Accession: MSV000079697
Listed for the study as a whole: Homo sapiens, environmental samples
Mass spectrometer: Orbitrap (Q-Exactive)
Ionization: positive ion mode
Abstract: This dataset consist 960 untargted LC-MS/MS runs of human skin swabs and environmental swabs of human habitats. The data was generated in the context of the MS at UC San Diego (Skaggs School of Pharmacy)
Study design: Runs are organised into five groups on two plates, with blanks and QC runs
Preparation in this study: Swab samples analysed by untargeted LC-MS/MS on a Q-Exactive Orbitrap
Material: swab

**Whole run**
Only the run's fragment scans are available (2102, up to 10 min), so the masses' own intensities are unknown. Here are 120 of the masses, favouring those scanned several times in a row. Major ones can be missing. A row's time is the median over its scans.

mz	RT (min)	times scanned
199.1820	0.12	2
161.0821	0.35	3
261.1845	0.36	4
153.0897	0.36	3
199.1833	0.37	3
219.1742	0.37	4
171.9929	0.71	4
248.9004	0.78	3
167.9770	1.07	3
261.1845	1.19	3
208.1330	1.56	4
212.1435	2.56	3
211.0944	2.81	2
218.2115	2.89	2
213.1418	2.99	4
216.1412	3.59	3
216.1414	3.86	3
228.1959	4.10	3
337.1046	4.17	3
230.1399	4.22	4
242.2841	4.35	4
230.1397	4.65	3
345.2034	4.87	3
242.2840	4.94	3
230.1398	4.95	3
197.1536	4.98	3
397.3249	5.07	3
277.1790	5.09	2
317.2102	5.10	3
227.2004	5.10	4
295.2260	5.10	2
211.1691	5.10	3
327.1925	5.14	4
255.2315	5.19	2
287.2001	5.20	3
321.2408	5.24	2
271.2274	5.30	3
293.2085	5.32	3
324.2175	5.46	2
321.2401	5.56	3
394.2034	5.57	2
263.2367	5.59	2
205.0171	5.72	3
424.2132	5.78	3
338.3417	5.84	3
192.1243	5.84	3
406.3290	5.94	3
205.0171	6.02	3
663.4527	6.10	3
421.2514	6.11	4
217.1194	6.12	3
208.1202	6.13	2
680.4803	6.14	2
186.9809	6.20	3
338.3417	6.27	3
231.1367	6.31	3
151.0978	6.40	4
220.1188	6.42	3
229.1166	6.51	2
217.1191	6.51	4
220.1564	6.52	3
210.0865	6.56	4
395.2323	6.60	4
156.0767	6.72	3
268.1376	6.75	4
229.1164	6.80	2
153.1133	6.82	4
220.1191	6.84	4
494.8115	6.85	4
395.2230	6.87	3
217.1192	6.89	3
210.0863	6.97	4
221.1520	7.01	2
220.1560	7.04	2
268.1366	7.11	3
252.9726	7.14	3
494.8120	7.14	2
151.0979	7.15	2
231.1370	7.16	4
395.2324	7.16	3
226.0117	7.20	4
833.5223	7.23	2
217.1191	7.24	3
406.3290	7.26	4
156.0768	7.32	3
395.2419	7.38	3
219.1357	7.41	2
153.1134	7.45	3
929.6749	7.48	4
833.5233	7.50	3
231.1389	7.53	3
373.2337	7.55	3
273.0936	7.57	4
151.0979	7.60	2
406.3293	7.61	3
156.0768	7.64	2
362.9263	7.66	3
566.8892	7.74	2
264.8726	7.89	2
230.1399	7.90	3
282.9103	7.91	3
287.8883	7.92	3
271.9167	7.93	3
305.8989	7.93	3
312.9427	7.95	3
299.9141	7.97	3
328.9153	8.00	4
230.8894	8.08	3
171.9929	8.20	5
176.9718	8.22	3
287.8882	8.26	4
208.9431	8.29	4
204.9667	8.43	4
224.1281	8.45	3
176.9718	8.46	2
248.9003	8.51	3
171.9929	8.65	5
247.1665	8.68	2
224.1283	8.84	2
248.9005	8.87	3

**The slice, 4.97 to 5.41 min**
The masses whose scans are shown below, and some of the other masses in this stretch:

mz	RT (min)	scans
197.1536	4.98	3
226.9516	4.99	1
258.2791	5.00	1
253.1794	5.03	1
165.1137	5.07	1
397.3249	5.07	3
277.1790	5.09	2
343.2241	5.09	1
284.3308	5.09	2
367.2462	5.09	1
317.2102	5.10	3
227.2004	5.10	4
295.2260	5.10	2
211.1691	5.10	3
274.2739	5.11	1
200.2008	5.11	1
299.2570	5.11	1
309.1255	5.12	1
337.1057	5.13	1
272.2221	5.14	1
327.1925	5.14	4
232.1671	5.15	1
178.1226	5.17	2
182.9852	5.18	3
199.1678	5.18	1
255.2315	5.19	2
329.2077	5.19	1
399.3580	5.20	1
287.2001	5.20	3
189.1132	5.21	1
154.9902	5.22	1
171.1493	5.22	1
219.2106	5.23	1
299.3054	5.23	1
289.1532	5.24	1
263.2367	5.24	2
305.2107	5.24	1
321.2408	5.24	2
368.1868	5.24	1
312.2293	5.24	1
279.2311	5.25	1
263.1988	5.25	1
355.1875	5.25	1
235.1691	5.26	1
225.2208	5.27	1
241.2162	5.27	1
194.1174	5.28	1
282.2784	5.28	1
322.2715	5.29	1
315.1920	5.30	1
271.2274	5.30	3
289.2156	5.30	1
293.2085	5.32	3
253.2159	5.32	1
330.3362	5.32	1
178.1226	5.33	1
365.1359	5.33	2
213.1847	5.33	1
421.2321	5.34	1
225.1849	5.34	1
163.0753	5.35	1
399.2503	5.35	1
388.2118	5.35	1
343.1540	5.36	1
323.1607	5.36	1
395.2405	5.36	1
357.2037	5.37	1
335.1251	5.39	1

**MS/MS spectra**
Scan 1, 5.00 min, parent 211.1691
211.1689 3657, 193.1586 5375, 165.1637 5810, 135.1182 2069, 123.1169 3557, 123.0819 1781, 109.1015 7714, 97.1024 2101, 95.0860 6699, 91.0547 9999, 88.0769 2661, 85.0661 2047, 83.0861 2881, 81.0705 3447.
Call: Composition C13H23O2+; not identified further.
Assigned peaks: 81.0705 C6H9+; 83.0861 C6H11+; 91.0547 C7H7+; 95.0860 C7H11+; 109.1015 C8H13+; 123.1169 C9H15+ (loss of C4H8O2); 165.1637 C12H21+ (loss of CH2O2); 193.1586 C13H21O+ (loss of H2O); 211.1689 C13H23O2+ (precursor)
Possible structures for C13H22O2 [M+H]+ (probability): 4-dec-9-enyloxetan-2-one, C=CCCCCCCCCC1CC(=O)O1 (0.04); 2-hexyl-2,5-dimethyl-3H-pyran-6-one, CCCCCCC1(C)CC=C(C)C(=O)O1 (0.04); something else (0.92)

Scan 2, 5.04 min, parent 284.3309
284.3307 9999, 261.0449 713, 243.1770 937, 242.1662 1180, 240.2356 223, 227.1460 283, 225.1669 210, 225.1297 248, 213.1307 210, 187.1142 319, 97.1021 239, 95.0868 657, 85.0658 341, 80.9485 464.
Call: Best ion formula, uncertain: C19H42N+.

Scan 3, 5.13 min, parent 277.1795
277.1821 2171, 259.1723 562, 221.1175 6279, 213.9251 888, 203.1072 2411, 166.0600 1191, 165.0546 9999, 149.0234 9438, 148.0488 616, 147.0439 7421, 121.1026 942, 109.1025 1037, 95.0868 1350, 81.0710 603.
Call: Likely formula C17H24O3 ([M+H]+, ion C17H25O3+).
Assigned peaks: 81.0710 C6H9+; 147.0439 C9H7O2+; 149.0234 C8H5O3+; 165.0546 C9H9O3+; 203.1072 C13H15O2+ (loss of C4H10O); 221.1175 C13H17O3+ (loss of C4H8); 277.1821 C17H25O3+ (precursor)
Possible structures for C17H24O3 [M+H]+ (probability): 3,5-Di-tert-butyl-4-hydroxycinnamic acid, (E)-, CC(C)(C)c1cc(C=CC(=O)O)cc(C(C)(C)C)c1O (0.48); butyl 3-(4-butoxyphenyl)prop-2-enoate, CCCCOC(=O)C=Cc1ccc(OCCCC)cc1 (0.03); something else (0.49)

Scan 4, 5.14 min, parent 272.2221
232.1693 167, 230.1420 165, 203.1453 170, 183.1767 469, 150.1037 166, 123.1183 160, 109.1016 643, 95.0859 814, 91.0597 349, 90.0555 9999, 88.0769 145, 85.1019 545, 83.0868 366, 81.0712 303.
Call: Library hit: CCCCCCCCCCCC(=O)NC(C)C(=O)O; C15H29NO3; [M+H]+. Ambiguous: N-Dodecanoyl-N-methylglycine fits too.
Assigned peaks: 85.1019 C6H13+; 90.0555 C3H8NO2+; 95.0859 C7H11+; 109.1016 C8H13+

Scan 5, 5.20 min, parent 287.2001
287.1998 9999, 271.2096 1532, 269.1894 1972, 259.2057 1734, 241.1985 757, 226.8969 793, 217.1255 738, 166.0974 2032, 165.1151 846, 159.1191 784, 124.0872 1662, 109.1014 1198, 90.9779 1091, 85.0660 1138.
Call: Composition C19H27O2+; not identified further. This scan alone may not settle the call.

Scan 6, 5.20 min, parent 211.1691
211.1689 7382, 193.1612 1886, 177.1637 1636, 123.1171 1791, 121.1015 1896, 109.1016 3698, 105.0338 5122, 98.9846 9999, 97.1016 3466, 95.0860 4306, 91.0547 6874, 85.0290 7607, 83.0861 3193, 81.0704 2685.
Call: Likely formula C13H22O2 ([M+H]+, ion C13H23O2+).
Assigned peaks: 81.0704 C6H9+; 83.0861 C6H11+; 85.0290 C4H5O2+; 91.0547 C7H7+; 95.0860 C7H11+; 97.1016 C7H13+; 109.1016 C8H13+; 121.1015 C9H13+ (loss of C4H10O2); 123.1171 C9H15+ (loss of C4H8O2); 211.1689 C13H23O2+ (precursor)

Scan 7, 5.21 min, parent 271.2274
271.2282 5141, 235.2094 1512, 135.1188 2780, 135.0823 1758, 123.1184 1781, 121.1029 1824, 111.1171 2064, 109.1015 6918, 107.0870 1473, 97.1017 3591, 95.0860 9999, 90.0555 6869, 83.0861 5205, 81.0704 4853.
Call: Likely formula C16H30O3 ([M+H]+, ion C16H31O3+). This scan alone may not settle the call.
Assigned peaks: 81.0704 C6H9+; 83.0861 C6H11+; 95.0860 C7H11+; 97.1017 C7H13+; 109.1015 C8H13+; 111.1171 C8H15+; 271.2282 C16H31O3+ (precursor)

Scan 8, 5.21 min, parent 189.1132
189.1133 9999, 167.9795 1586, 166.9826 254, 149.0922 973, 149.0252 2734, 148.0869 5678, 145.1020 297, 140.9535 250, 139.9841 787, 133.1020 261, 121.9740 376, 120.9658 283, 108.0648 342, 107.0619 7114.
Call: Composition C10H13N4+; not identified further. This scan alone may not settle the call.

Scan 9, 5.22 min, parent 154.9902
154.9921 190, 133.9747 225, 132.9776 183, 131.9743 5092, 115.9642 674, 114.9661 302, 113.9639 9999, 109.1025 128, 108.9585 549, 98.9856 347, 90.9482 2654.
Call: Reads as inorganic or metal-containing ion.

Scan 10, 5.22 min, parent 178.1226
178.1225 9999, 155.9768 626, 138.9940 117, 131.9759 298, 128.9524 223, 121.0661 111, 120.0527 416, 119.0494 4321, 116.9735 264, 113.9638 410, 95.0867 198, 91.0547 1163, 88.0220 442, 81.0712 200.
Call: Composition C11H16NO+; not identified further. This scan alone may not settle the call.
Assigned peaks: 91.0547 C7H7+ (loss of C4H9NO); 119.0494 C8H7O+ (loss of C3H9N); 178.1225 C11H16NO+ (precursor)

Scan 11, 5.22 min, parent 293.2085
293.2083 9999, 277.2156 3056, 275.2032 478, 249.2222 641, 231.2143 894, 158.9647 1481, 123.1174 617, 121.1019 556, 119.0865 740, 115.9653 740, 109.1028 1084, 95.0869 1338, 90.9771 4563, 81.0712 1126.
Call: Comes out with scan 7, and the two masses fit one molecule, C16H30O3, as [M+H]+ there and [M+Na]+ here. The ion is then C16H30NaO3+.

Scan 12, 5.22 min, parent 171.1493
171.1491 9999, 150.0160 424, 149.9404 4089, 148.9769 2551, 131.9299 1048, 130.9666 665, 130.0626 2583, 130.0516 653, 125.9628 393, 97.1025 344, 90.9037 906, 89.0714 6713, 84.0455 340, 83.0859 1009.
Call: Likely formula C9H18N2O ([M+H]+, ion C9H19N2O+).

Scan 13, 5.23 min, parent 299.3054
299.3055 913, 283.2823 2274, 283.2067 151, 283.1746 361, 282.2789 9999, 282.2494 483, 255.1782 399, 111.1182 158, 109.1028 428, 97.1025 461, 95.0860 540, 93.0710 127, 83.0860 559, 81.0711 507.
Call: Composition C18H39N2O+; not identified further. This ion alone may not settle the call.
Assigned peaks: 83.0860 C6H11+; 95.0860 C7H11+; 282.2789 C18H36NO+ (loss of NH3); 299.3055 C18H39N2O+ (precursor)

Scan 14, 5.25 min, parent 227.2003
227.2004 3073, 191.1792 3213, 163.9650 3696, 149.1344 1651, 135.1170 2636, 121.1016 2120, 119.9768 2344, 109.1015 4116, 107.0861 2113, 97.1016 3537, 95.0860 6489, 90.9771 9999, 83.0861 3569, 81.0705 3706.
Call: Likely formula C14H26O2 ([M+H]+, ion C14H27O2+).

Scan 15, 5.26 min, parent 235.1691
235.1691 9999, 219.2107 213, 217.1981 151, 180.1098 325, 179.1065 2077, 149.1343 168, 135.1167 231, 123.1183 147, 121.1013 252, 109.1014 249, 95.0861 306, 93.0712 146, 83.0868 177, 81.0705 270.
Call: Composition C15H23O2+; not identified further.
Assigned peaks: 81.0705 C6H9+; 95.0861 C7H11+; 109.1014 C8H13+; 121.1013 C9H13+; 135.1167 C10H15+; 179.1065 C11H15O2+ (loss of C4H8); 235.1691 C15H23O2+ (precursor)

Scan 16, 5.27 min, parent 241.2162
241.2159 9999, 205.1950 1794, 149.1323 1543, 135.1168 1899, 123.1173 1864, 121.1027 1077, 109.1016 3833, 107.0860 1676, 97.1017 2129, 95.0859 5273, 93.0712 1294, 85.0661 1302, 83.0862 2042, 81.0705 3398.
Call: Likely formula C15H28O2 ([M+H]+, ion C15H29O2+).
Assigned peaks: 81.0705 C6H9+; 83.0862 C6H11+; 95.0859 C7H11+; 97.1017 C7H13+; 107.0860 C8H11+; 109.1016 C8H13+; 123.1173 C9H15+; 205.1950 C15H25+ (loss of 2 H2O); 241.2159 C15H29O2+ (precursor)

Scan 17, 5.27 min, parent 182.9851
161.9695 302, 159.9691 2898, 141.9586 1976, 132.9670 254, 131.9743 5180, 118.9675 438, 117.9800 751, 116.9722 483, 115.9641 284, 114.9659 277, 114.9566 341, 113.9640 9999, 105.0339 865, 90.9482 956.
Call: Reads as inorganic or metal-containing ion.

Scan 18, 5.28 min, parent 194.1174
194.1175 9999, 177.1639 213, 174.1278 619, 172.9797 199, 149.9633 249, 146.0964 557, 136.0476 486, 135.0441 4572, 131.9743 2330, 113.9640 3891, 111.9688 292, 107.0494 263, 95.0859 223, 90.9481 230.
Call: Composition C11H16NO2+; not identified further. This scan alone may not settle the call.

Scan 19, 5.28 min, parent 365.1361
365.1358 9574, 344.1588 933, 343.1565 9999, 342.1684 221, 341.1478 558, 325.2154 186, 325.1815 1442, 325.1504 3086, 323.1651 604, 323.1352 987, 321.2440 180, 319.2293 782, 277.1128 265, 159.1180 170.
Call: Composition C20H22NaO5+; not identified further. This scan alone may not settle the call. Much of the strong signal is not assigned to this ion.

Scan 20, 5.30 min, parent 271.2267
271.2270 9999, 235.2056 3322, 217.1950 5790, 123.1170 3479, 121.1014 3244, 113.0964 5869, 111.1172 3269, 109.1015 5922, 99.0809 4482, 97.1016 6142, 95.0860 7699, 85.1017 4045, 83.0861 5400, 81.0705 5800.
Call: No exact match. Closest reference: 12-Hydroxy lauric acid, O=C(O)CCCCCCCCCCCO ([M+H]+ 217.1798), shifted by +54.0470 (+C4H6). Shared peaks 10, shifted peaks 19. That gives C16H30O3 ([M+H]+). The link is tentative.
Assigned peaks: 81.0705 C6H9+; 83.0861 C6H11+; 85.1017 C6H13+; 95.0860 C7H11+; 97.1016 C7H13+; 99.0809 C6H11O+; 109.1015 C8H13+; 111.1172 C8H15+; 113.0964 C7H13O+; 121.1014 C9H13+; 123.1170 C9H15+; 217.1950 C16H25+ (loss of 3 H2O); 235.2056 C16H27O+ (loss of 2 H2O); 271.2270 C16H31O3+ (precursor)

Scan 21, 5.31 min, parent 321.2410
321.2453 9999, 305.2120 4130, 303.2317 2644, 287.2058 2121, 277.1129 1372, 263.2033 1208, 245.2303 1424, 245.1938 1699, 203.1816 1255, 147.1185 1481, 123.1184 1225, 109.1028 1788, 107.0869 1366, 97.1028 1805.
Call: Losses from the precursor: H2O to 303.2317.

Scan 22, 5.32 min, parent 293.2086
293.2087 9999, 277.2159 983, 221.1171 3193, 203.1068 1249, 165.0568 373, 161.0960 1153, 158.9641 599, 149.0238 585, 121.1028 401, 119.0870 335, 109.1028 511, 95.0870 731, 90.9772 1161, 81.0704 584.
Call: Appears at about the same time as scan 7, and together they fit one molecule, C16H30O3, as [M+H]+ there and [M+Na]+ here. So this ion is probably C16H30NaO3+.

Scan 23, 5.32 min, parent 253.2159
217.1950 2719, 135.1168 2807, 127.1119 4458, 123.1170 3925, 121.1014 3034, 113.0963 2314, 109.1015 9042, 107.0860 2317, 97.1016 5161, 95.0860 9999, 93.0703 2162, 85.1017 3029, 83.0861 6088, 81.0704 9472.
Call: Comes out with scan 7, and the two masses fit one molecule, C16H30O3, as [M+H]+ there and [M+H-H2O]+ here. The ion is then C16H29O2+.
Assigned peaks: 81.0704 C6H9+; 83.0861 C6H11+; 85.1017 C6H13+; 93.0703 C7H9+; 95.0860 C7H11+; 97.1016 C7H13+; 107.0860 C8H11+; 109.1015 C8H13+; 113.0963 C7H13O+; 121.1014 C9H13+; 123.1170 C9H15+; 127.1119 C8H15O+; 135.1168 C10H15+; 217.1950 C16H25+ (loss of 2 H2O)

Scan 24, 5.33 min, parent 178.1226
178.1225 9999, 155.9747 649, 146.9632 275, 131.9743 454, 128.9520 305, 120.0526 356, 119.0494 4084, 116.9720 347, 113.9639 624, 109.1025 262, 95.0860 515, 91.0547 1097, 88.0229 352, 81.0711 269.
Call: Composition C11H16NO+; not identified further. This scan alone may not settle the call.
Assigned peaks: 91.0547 C7H7+ (loss of C4H9NO); 95.0860 C7H11+ (loss of C4H5NO); 119.0494 C8H7O+ (loss of C3H9N); 178.1225 C11H16NO+ (precursor)

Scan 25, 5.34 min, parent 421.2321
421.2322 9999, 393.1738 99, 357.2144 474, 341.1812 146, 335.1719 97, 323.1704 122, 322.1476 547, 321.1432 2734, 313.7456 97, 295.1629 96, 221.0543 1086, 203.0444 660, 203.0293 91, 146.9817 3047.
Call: Likely formula C18H39O7P ([M+Na]+, ion C18H39NaO7P+). Likely class: Organic phosphoric acids and derivatives.
Assigned peaks: 146.9817 C2H5NaO4P+; 203.0444 C6H13NaO4P+; 221.0543 C6H15NaO5P+; 321.1432 C12H27NaO6P+; 421.2322 C18H39NaO7P+ (precursor)
Possible structures for C18H39O7P [M+Na]+ (probability): Tri(butoxyethyl)phosphate, CCCCOCCOP(=O)(OCCOCCCC)OCCOCCCC (0.17); something else (0.83)

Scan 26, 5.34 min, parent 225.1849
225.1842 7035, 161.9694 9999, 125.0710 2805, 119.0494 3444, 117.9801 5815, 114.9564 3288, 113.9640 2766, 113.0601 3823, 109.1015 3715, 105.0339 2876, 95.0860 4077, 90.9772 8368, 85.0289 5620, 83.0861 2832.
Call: Best ion formula, uncertain: C14H25O2+.

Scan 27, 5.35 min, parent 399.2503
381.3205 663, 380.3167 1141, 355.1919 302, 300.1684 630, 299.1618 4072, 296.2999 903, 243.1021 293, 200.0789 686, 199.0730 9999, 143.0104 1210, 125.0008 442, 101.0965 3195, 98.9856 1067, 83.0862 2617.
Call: Comes out with scan 25, and together they fit one molecule, C18H39O7P, as [M+Na]+ there and [M+H]+ here. Likely Tri(butoxyethyl)phosphate, CCCCOCCOP(=O)(OCCOCCCC)OCCOCCCC (C18H39O7P, [M+H]+).
Assigned peaks: 83.0862 C6H11+; 101.0965 C6H13O+; 125.0008 C2H6O4P+; 143.0104 C2H8O5P+; 199.0730 C6H16O5P+; 299.1618 C12H28O6P+
Possible structures for C18H39O7P [M+H]+ (probability): Tri(butoxyethyl)phosphate, CCCCOCCOP(=O)(OCCOCCCC)OCCOCCCC (0.88); something else (0.12)

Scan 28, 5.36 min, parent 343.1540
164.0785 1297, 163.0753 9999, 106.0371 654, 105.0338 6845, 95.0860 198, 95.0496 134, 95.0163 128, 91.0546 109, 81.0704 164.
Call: [M+H]+ of C20H22O5; best candidate, uncertain: Di(propylene glycol) dibenzoate, CC(COCC(C)OC(=O)c1ccccc1)OC(=O)c1ccccc1.
Assigned peaks: 105.0338 C7H5O+; 163.0753 C10H11O2+
Possible structures for C20H22O5 [M+H]+ (probability): Di(propylene glycol) dibenzoate, CC(COCC(C)OC(=O)c1ccccc1)OC(=O)c1ccccc1 (0.61); 2-(2-benzoyloxypropoxy)propyl benzoate, CC(COC(=O)c1ccccc1)OCC(C)OC(=O)c1ccccc1 (0.11); 3-(3-benzoyloxypropoxy)propyl benzoate, O=C(OCCCOCCCOC(=O)c1ccccc1)c1ccccc1 (0.10); 2-(1-benzoyloxypropan-2-yloxy)propyl benzoate, CC(COC(=O)c1ccccc1)OC(C)COC(=O)c1ccccc1 (0.09); something else (0.09)

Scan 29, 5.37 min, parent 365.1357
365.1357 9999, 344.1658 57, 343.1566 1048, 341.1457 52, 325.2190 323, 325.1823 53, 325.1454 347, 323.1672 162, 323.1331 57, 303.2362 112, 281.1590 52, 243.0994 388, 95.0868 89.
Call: Comes out with scan 28, and together they fit one molecule, C20H22O5, as [M+H]+ there and [M+Na]+ here. That would make the ion C20H22NaO5+.

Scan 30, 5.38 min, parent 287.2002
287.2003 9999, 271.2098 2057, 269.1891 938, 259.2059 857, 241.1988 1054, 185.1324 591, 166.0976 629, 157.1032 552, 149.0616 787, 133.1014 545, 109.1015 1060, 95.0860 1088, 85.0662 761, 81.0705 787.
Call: Losses from the precursor: H2O to 269.1891, CO to 259.2059. Small ions: 133.1014 C10H13+, 109.1015 C8H13+, 95.0860 C7H11+, 81.0705 C6H9+.

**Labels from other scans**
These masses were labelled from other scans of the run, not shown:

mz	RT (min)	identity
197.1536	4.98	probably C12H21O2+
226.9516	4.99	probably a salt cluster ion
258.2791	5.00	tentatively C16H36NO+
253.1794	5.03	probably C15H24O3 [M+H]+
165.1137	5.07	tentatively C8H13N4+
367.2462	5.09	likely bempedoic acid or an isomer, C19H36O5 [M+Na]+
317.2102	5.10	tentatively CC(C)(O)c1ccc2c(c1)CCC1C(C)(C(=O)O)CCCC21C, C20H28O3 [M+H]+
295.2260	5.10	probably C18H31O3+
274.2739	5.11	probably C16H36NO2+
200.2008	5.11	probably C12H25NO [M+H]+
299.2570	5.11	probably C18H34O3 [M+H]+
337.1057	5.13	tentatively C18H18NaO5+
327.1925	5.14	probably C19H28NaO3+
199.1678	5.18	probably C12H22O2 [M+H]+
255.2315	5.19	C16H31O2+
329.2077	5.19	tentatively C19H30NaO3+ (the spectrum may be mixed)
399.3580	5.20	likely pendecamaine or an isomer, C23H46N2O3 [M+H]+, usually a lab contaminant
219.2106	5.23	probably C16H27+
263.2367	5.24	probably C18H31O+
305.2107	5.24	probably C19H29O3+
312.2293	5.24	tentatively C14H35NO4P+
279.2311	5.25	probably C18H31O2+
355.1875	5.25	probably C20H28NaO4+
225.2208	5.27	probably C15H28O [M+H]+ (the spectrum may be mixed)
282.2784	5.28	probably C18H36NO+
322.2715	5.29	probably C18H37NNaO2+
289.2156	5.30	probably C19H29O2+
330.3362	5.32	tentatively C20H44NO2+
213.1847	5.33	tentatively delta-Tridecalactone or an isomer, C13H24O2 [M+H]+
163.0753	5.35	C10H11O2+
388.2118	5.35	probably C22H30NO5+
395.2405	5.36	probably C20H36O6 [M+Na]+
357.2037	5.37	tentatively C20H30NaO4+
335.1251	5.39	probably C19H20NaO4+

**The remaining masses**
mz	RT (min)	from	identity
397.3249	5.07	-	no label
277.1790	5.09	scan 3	probably C17H24O3 [M+H]+
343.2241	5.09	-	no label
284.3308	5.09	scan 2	tentatively C19H42N+
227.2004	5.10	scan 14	probably C14H26O2 [M+H]+
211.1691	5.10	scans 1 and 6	probably C13H22O2 [M+H]+
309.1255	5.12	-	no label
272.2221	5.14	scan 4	putatively CCCCCCCCCCCC(=O)NC(C)C(=O)O or an isomer, C15H29NO3 [M+H]+
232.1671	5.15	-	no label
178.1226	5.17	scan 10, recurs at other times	probably C11H16NO+ (perhaps background, or a peak's tail)
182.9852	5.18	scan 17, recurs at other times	probably an inorganic or metal-containing ion (perhaps background, or a peak's tail)
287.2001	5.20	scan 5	probably C19H27O2+
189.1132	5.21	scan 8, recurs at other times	probably C10H13N4+ (perhaps background, or a peak's tail)
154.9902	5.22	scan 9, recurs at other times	probably an inorganic or metal-containing ion (perhaps background, or a peak's tail)
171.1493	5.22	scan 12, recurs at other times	probably C9H18N2O [M+H]+ (perhaps background, or a peak's tail)
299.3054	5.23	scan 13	probably C18H39N2O+
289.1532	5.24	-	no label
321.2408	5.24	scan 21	no label
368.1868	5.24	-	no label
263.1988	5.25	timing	probably [M+Na]+ of the molecule that gives 241.2162 (C15H28O2)
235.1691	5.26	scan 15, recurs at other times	C15H23O2+ (perhaps background, or a peak's tail)
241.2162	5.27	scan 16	probably C15H28O2 [M+H]+
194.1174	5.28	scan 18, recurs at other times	probably C11H16NO2+ (perhaps background, or a peak's tail)
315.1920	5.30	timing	probably [M+2Na-H]+ of the molecule that gives 271.2274 (C16H30O3)
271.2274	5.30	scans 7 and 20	probably C16H30O3 [M+H]+
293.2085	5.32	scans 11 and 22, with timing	probably [M+Na]+ of the molecule that gives 271.2274 (C16H30O3)
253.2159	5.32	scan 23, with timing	probably [M+H-H2O]+ of the molecule that gives 271.2274 (C16H30O3)
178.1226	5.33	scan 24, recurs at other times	probably C11H16NO+ (perhaps background, or a peak's tail)
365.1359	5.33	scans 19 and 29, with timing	probably [M+Na]+ of the molecule that gives 343.1540 (tentatively Di(propylene glycol) dibenzoate), usually a lab contaminant
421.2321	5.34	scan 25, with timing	probably [M+Na]+ of the molecule that gives 399.2503 (likely Tri(butoxyethyl)phosphate), usually a lab contaminant
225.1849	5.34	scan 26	tentatively C14H25O2+
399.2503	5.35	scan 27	likely Tri(butoxyethyl)phosphate, C18H39O7P [M+H]+, usually a lab contaminant
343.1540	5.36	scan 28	tentatively Di(propylene glycol) dibenzoate, C20H22O5 [M+H]+, usually a lab contaminant
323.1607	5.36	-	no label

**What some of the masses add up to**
- At 5.27 min, 2 masses probably come from one molecule, C15H28O2: 241.2162 [M+H]+ and 263.1988 [M+Na]+.
- At 5.30 min, 4 masses probably come from one molecule, C16H30O3: 271.2274 [M+H]+, 293.2085 [M+Na]+, 253.2159 [M+H-H2O]+ and 315.1920 [M+2Na-H]+.
- At 5.35 min, 2 masses probably come from one molecule, likely Tri(butoxyethyl)phosphate (C18H39O7P), usually a lab contaminant: 399.2503 [M+H]+ and 421.2321 [M+Na]+.
- At 5.36 min, 2 masses probably come from one molecule, tentatively Di(propylene glycol) dibenzoate (C20H22O5), usually a lab contaminant: 343.1540 [M+H]+ and 365.1359 [M+Na]+.